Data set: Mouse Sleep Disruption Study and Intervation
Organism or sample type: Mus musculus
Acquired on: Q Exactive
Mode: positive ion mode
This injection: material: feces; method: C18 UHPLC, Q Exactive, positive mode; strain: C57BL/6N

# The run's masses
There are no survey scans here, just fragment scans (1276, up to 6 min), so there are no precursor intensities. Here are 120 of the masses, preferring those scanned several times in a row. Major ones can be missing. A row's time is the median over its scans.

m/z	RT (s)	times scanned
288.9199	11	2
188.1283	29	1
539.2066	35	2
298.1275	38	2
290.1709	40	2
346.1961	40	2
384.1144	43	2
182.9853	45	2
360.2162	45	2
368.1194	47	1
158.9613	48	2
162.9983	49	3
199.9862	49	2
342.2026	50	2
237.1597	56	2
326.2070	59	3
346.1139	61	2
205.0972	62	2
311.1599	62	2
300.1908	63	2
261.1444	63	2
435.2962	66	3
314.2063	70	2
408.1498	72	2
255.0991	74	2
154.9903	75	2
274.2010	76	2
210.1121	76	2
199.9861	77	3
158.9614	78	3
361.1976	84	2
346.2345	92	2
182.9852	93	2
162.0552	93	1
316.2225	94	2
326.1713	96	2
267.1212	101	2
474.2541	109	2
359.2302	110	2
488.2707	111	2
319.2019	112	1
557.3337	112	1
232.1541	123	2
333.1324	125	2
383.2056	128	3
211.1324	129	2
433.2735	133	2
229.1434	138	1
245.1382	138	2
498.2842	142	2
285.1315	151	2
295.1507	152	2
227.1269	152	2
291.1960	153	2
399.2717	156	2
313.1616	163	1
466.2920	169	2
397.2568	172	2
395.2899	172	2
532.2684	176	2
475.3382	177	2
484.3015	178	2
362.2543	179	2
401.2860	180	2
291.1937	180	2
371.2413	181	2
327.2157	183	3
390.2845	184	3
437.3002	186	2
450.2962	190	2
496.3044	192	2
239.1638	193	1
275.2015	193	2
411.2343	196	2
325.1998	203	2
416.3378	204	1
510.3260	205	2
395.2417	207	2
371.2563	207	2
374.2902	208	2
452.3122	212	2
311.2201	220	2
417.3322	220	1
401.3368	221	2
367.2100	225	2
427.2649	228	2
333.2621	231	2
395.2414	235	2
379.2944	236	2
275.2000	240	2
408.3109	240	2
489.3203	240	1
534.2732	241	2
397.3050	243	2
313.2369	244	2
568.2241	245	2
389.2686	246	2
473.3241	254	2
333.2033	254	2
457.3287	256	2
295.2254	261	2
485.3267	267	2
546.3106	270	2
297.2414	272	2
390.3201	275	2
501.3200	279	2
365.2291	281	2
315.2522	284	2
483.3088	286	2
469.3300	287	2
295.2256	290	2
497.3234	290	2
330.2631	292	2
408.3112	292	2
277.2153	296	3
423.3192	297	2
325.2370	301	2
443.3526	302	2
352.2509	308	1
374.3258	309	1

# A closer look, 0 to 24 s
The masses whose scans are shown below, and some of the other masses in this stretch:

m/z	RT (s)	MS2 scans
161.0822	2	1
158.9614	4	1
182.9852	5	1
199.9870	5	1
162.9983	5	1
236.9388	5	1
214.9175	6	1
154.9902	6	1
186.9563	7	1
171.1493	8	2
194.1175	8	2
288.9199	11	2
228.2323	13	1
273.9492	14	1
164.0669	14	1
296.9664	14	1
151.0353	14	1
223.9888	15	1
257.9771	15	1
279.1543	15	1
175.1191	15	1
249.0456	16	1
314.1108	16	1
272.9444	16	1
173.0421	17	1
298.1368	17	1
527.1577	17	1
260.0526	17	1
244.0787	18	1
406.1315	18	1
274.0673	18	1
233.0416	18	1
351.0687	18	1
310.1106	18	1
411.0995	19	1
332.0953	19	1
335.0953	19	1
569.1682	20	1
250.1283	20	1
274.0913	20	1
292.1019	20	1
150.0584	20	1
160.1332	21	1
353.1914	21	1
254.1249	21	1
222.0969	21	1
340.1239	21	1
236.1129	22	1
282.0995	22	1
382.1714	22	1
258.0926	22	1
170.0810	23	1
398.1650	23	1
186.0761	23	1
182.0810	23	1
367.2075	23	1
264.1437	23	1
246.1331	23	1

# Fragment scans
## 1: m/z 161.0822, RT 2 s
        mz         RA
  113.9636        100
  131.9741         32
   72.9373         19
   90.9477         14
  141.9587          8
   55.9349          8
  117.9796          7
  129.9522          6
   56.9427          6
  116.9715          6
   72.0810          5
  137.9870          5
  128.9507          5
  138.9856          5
Likely inorganic or metal-containing ion.

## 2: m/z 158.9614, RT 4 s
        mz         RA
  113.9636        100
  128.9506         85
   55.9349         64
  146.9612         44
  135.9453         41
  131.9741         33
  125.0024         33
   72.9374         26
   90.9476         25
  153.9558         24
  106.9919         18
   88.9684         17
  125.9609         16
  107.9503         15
Likely salt cluster ion.

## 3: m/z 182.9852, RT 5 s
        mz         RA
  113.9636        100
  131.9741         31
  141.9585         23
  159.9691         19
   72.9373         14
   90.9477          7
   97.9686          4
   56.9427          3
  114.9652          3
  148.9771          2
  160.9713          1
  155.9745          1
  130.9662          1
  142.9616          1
Likely inorganic or metal-containing ion.

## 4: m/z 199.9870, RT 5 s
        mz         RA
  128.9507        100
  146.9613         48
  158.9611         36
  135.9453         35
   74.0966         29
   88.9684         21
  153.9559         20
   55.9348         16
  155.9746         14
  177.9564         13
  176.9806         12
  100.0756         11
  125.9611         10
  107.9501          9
Likely inorganic or metal-containing ion.

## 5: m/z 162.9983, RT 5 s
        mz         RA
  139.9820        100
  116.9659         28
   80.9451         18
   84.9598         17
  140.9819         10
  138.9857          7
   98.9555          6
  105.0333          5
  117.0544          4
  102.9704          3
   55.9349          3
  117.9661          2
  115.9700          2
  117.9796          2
Likely inorganic or metal-containing ion.

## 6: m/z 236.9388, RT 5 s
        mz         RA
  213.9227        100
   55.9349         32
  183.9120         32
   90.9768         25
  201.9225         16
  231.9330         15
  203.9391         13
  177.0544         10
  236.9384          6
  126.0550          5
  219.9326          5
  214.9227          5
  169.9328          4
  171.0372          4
Likely inorganic or metal-containing ion.

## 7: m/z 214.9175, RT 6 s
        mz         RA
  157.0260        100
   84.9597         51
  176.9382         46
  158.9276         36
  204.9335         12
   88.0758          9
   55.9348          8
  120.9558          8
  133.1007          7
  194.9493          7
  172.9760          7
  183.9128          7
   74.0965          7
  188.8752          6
Likely inorganic or metal-containing ion.

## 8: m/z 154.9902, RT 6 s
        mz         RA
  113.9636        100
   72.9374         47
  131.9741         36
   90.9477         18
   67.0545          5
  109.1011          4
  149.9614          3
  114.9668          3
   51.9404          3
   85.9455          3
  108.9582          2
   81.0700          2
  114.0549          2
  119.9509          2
Likely inorganic or metal-containing ion.

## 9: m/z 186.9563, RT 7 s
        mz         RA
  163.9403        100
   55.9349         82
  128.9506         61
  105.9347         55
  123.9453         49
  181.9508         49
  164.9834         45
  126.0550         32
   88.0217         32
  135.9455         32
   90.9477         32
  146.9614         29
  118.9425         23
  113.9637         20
Likely inorganic or metal-containing ion.

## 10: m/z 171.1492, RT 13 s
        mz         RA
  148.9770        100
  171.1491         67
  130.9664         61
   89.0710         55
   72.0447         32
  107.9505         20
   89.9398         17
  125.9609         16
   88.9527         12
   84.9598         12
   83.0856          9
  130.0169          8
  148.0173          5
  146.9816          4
Ion formula probably C9H19N2O+. Some main peaks are unassigned, so the spectrum may be mixed.

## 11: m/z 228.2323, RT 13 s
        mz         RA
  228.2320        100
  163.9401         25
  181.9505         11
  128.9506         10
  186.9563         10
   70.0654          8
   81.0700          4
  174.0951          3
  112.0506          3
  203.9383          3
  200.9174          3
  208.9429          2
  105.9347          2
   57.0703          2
Likely inorganic or metal-containing ion.

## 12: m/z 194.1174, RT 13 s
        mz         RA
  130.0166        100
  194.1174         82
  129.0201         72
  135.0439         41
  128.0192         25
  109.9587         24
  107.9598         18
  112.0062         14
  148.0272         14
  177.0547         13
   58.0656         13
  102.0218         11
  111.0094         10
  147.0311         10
Losses from the precursor: C3H9N to 135.0439. Ion formula probably C11H16NO2+. Some main peaks are unassigned, so the spectrum may be mixed.

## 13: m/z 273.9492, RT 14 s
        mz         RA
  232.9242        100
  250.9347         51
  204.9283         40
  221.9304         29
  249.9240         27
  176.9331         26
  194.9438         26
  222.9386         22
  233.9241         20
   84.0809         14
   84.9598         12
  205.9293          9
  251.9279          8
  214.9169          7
Likely inorganic or metal-containing ion.

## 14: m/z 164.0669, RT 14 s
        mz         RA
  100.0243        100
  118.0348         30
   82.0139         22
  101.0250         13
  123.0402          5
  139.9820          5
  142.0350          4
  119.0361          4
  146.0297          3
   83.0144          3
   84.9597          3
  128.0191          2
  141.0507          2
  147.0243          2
Probably not a sample metabolite as such: magnesium adduct ion, MgC6H10N3O+.

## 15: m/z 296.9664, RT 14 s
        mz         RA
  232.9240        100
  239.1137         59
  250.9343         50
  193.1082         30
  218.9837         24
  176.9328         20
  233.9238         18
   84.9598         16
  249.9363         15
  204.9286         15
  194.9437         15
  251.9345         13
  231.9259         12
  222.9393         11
Likely inorganic or metal-containing ion.

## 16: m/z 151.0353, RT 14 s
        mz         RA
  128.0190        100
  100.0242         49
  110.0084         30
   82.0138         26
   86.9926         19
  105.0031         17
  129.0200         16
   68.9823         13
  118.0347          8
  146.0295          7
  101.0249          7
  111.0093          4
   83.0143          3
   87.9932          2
Probably not a sample metabolite as such: magnesium adduct ion, MgC5H7N2O2+.

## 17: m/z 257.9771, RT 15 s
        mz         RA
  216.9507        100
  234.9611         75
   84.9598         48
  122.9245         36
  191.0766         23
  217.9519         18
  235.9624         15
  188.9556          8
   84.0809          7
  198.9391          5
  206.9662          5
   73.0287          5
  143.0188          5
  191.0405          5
Likely inorganic or metal-containing ion.

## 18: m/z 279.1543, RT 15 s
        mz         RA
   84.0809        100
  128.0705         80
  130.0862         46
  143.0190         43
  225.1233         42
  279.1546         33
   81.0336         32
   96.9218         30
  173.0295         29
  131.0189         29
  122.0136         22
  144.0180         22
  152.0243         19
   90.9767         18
Peaks explained: 130.0862 C6H12NO2+, 128.0705 C6H10NO2+, 84.0809 C5H10N+. Likely formula C11H22N2O6 ([M+H]+, ion C11H23N2O6+). Class: Carboxylic acids and derivatives.
Ranked candidates for C11H22N2O6 [M+H]+: NC(CCCCNCC(=O)C(O)C(O)CO)C(=O)O (0.44); NC(CCCCNCC1(O)OCC(O)C1O)C(=O)O (0.08); other (0.48)

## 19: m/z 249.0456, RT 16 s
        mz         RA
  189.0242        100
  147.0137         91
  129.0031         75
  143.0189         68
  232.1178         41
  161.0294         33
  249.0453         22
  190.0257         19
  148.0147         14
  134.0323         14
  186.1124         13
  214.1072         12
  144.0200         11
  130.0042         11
Losses from the precursor: C2H4O2 to 189.0242. Tentative formulas, best first: C6H9N4O7+ 0.24.

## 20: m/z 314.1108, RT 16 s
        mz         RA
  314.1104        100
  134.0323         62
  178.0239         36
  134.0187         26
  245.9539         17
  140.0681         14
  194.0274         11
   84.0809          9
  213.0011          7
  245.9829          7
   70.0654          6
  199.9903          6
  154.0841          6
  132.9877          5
Ion formula probably C11H21KN3O5+. Another ion of the same compound would help confirm this.

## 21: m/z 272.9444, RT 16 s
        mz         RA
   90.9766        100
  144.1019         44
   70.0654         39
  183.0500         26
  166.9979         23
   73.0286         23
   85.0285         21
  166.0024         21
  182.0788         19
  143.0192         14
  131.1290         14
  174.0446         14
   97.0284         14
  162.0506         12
Likely inorganic or metal-containing ion. A better scan would help confirm this.

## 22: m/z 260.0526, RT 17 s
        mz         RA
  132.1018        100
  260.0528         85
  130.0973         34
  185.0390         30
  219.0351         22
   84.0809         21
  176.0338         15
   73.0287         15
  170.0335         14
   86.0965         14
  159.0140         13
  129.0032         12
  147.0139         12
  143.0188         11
Likely N-acetylglucosamine, CC(=O)NC1C(O)OC(CO)C(O)C1O or a close isomer (C8H15NO6, [M+K]+). Another ion of the same compound would help confirm this.

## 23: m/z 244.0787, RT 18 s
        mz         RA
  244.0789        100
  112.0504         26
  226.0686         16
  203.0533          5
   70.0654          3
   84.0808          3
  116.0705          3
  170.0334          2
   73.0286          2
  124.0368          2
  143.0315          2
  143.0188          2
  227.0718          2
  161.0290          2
Comes out with scan 22, and together they fit one molecule, C8H15NO6, as [M+K]+ there and [M+Na]+ here. Losses from the precursor: H2O to 226.0686. [M+Na]+ of C8H15NO6; a weak lead is N-acetylglucosamine, CC(=O)NC1C(O)OC(CO)C(O)C1O or something close to it.
Ranked candidates for C8H15NO6 [M+Na]+: N-acetylglucosamine, CC(=O)NC1C(O)OC(CO)C(O)C1O (0.36); N-Acetyl-D-Mannosamine, CC(=O)NC(C=O)C(O)C(O)C(O)CO (0.12); other (0.52)

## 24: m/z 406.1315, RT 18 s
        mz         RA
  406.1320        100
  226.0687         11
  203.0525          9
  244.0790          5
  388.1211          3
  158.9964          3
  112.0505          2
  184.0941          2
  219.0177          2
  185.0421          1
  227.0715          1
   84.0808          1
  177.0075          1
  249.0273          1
Losses from the precursor: H2O to 388.1211, C6H10O5 to 244.0790, C6H12O6 to 226.0687, C8H13NO5 to 203.0525. Peaks explained: 244.0790 C8H15NNaO6+, 226.0687 C8H13NNaO5+, 203.0525 C6H12NaO6+. Likely formula C14H25NO11 ([M+Na]+, ion C14H25NNaO11+). Class: Organooxygen compounds.
Ranked candidates for C14H25NO11 [M+Na]+: Glycan Lacto-N-biose, CC(=O)NC1C(O)OC(CO)C(O)C1OC1OC(CO)C(O)C(O)C1O (0.17); CC(=O)NC1C(CO)OC(O)C(O)C1OC1OC(CO)C(O)C(O)C1O (0.08); CC(=O)NC1C(O)OC(CO)C(O)C1OC1(CO)OC(CO)C(O)C1O (0.07); GlcNAcbeta1-3Galbeta, CC(=O)NC1C(OC2C(O)C(O)OC(CO)C2O)OC(CO)C(O)C1O (0.05); Gal.beta.1-4GlcNAc, CC(=O)NC1C(O)OC(CO)C(OC2OC(CO)C(O)C(O)C2O)C1O (0.04); other (0.59)

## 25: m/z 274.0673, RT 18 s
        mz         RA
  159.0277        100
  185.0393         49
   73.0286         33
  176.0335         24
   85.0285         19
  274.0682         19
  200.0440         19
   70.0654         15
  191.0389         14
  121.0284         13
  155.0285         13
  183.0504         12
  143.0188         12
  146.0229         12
Small ions: 85.0285 C4H5O2+, 73.0286 C3H5O2+, 70.0654 C4H8N+. Tentative formulas, best first: C9H12N3O7+ 0.38; C12H11F3NO3+ 0.16.

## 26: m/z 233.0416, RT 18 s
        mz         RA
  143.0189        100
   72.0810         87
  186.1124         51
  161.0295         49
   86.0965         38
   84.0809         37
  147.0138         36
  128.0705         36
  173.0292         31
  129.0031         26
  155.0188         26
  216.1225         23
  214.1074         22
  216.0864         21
Small ions: 84.0809 C5H10N+, 72.0810 C4H10N+.

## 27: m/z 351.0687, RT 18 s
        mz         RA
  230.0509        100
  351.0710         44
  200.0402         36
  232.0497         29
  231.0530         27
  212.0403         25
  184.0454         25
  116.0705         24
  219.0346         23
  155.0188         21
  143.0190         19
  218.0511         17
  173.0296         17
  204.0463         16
Small ions: 116.0705 C5H10NO2+.

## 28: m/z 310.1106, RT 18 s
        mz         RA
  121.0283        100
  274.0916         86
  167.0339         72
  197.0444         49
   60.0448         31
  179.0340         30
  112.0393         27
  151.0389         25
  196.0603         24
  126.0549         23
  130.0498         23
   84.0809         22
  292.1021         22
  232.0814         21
[M+H]+ of N-acetylneuraminate (C11H19NO9); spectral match. CC(O)=NC1C(O)CC(O)(C(=O)O)OC1C(O)C(O)CO Could also be Aceneuramic acid (CC(=O)NC(C(O)CC(=O)C(=O)O)C(O)C(O)C(O)CO).

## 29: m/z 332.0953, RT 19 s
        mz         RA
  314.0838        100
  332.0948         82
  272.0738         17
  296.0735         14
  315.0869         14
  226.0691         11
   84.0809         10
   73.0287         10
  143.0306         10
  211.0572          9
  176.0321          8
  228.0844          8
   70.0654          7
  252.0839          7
C11H19NO9, [M+Na]+: N-acetylneuraminate or an isomer (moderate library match). CC(O)=NC1C(O)CC(O)(C(=O)O)OC1C(O)C(O)CO

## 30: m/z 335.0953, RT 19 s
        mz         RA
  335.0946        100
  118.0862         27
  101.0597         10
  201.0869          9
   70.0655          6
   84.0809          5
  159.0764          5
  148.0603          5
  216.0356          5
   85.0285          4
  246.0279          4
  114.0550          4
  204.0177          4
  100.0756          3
Small ions: 118.0862 C5H12NO2+, 114.0550 C5H8NO2+, 85.0285 C4H5O2+, 84.0809 C5H10N+, 70.0655 C4H8N+.

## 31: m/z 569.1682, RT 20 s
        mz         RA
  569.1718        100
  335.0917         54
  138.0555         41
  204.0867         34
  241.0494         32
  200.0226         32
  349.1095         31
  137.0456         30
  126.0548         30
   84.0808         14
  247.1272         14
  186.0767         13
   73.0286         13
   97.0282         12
Small ions: 84.0808 C5H10N+, 73.0286 C3H5O2+.

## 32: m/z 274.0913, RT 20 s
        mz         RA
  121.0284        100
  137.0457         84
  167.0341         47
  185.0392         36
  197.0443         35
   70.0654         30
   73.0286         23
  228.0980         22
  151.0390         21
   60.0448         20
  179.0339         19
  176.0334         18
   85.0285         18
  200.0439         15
Elutes with scan 28, and the two masses fit one molecule, C11H19NO9, as [M+H]+ there and [M+H-2H2O]+ here. So this ion is probably C11H16NO7+.

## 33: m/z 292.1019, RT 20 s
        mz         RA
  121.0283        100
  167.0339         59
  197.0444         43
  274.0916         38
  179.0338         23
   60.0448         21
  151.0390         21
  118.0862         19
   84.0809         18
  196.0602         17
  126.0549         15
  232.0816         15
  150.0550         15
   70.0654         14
Comes out with scan 28, and the two masses fit one molecule, C11H19NO9, as [M+H]+ there and [M+H-H2O]+ here. That would make the ion C11H18NO8+.

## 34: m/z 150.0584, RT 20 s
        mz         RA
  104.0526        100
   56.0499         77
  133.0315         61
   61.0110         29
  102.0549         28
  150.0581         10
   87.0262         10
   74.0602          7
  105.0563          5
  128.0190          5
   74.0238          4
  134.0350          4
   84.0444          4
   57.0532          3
Composition C5H12NO2S+; not identified further.

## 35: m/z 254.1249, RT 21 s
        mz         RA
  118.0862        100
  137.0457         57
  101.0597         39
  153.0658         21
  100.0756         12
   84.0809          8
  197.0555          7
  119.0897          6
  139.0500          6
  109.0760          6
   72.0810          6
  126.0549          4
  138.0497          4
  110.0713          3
Small ions: 118.0862 C5H12NO2+, 109.0760 C6H9N2+, 84.0809 C5H10N+, 72.0810 C4H10N+. Tentative formulas, best first: C10H16N5O3+ 0.18.

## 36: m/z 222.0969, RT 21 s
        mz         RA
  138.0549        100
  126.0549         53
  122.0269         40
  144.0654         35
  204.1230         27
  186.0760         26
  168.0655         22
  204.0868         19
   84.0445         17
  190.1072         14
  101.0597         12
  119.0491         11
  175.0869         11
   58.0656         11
Comes out with scan 22, and the two masses fit one molecule, C8H15NO6, as [M+K]+ there and [M+H]+ here. Losses from the precursor: H2O to 204.0868, 2 H2O to 186.0760, 3 H2O to 168.0655. Fragments: 144.0654 C6H10NO3+, 138.0549 C7H8NO2+, 126.0549 C6H8NO2+. Likely N-acetylglucosamine, CC(=O)NC1C(O)OC(CO)C(O)C1O or a close isomer (C8H15NO6, [M+H]+).
Ranked candidates for C8H15NO6 [M+H]+: N-acetylglucosamine, CC(=O)NC1C(O)OC(CO)C(O)C1O (0.48); N-Acetyl-D-Mannosamine, CC(=O)NC(C=O)C(O)C(O)C(O)CO (0.15); other (0.37)

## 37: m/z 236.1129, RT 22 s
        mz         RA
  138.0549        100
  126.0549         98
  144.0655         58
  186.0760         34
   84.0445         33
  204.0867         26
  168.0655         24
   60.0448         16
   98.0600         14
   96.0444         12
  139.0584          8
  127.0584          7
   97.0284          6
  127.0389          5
Losses from the precursor: CH4O to 204.0867. Likely Methyl 2-acetamido-2-deoxy-glucopyranoside, COC1OC(CO)C(O)C(O)C1NC(C)=O or a close isomer (C9H17NO6, [M+H]+).
Ranked candidates for C9H17NO6 [M+H]+: Methyl 2-acetamido-2-deoxy-glucopyranoside, COC1OC(CO)C(O)C(O)C1NC(C)=O (0.30); COC1OC(CO)C(O)C(NC(C)=O)C1O (0.04); COC1OC(C(O)CO)C(O)C1NC(C)=O (0.03); other (0.63)

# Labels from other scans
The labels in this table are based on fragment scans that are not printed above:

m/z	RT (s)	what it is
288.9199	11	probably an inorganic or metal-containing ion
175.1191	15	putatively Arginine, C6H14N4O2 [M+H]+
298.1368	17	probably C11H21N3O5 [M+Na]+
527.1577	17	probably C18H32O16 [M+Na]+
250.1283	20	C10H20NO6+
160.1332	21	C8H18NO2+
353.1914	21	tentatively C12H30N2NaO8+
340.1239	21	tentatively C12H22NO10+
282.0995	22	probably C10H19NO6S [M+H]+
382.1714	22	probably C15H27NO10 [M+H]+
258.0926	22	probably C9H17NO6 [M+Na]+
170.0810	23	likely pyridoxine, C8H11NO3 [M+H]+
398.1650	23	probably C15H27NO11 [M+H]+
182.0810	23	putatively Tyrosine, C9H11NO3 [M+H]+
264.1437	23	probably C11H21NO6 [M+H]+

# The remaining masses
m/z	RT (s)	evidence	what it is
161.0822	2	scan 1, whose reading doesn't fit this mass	unknown
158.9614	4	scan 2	probably a salt cluster ion
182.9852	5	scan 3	probably an inorganic or metal-containing ion
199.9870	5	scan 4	probably an inorganic or metal-containing ion
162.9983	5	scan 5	probably an inorganic or metal-containing ion
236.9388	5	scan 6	probably an inorganic or metal-containing ion
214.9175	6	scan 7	probably an inorganic or metal-containing ion
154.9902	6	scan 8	probably an inorganic or metal-containing ion
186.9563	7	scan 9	probably an inorganic or metal-containing ion
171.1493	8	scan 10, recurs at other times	tentatively C9H19N2O+ (the spectrum may be mixed) (perhaps background, or a peak's tail)
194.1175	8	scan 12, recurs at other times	tentatively C11H16NO2+ (the spectrum may be mixed) (perhaps background, or a peak's tail)
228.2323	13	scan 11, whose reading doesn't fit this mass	unknown
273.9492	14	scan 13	probably an inorganic or metal-containing ion
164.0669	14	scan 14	probably a magnesium adduct ion
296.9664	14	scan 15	probably an inorganic or metal-containing ion
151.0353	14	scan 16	probably a magnesium adduct ion
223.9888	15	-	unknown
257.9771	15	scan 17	probably an inorganic or metal-containing ion
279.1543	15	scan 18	probably C11H22N2O6 [M+H]+
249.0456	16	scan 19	unknown
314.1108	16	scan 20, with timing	probably [M+K]+ of the molecule that gives 298.1368 (C11H21N3O5)
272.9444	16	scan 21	probably an inorganic or metal-containing ion
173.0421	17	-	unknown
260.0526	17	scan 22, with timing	probably [M+K]+ of the molecule that gives 222.0969 (likely N-acetylglucosamine or an isomer)
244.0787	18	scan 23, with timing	probably [M+Na]+ of the molecule that gives 222.0969 (likely N-acetylglucosamine or an isomer)
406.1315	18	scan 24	probably C14H25NO11 [M+Na]+
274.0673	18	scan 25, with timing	probably [M+K]+ of the molecule that gives 236.1129 (likely Methyl 2-acetamido-2-deoxy-glucopyranoside or an isomer)
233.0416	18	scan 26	unknown
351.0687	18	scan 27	unknown
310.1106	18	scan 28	putatively N-acetylneuraminate or an isomer, C11H19NO9 [M+H]+
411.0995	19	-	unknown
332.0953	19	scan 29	tentatively N-acetylneuraminate or an isomer, C11H19NO9 [M+Na]+
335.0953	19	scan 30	unknown
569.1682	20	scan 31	unknown
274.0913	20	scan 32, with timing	probably [M+H-2H2O]+ of the molecule that gives 310.1106 (putatively N-acetylneuraminate or an isomer)
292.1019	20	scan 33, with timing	probably [M+H-H2O]+ of the molecule that gives 310.1106 (putatively N-acetylneuraminate or an isomer)
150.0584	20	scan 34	C5H12NO2S+
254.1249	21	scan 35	unknown
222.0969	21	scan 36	likely N-acetylglucosamine or an isomer, C8H15NO6 [M+H]+
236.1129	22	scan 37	likely Methyl 2-acetamido-2-deoxy-glucopyranoside or an isomer, C9H17NO6 [M+H]+
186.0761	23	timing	probably [M+H-2H2O]+ of the molecule that gives 222.0969 (likely N-acetylglucosamine or an isomer)
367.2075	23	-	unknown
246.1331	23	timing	probably [M+H-H2O]+ of the molecule that gives 264.1437 (C11H21NO6)

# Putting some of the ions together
- At 17 s, 2 masses probably come from one molecule, C11H21N3O5: 298.1368 [M+Na]+ and 314.1108 [M+K]+.
- At 18 s, 3 masses probably come from one molecule, putatively N-acetylneuraminate or an isomer (C11H19NO9): 310.1106 [M+H]+, 292.1019 [M+H-H2O]+ and 274.0913 [M+H-2H2O]+.
- At 21 s, 4 masses probably come from one molecule, likely N-acetylglucosamine or an isomer (C8H15NO6): 222.0969 [M+H]+, 244.0787 [M+Na]+, 260.0526 [M+K]+ and 186.0761 [M+H-2H2O]+.
- At 22 s, 2 masses probably come from one molecule, likely Methyl 2-acetamido-2-deoxy-glucopyranoside or an isomer (C9H17NO6): 236.1129 [M+H]+ and 274.0673 [M+K]+.
- At 23 s, 2 masses probably come from one molecule, C11H21NO6: 264.1437 [M+H]+ and 246.1331 [M+H-H2O]+.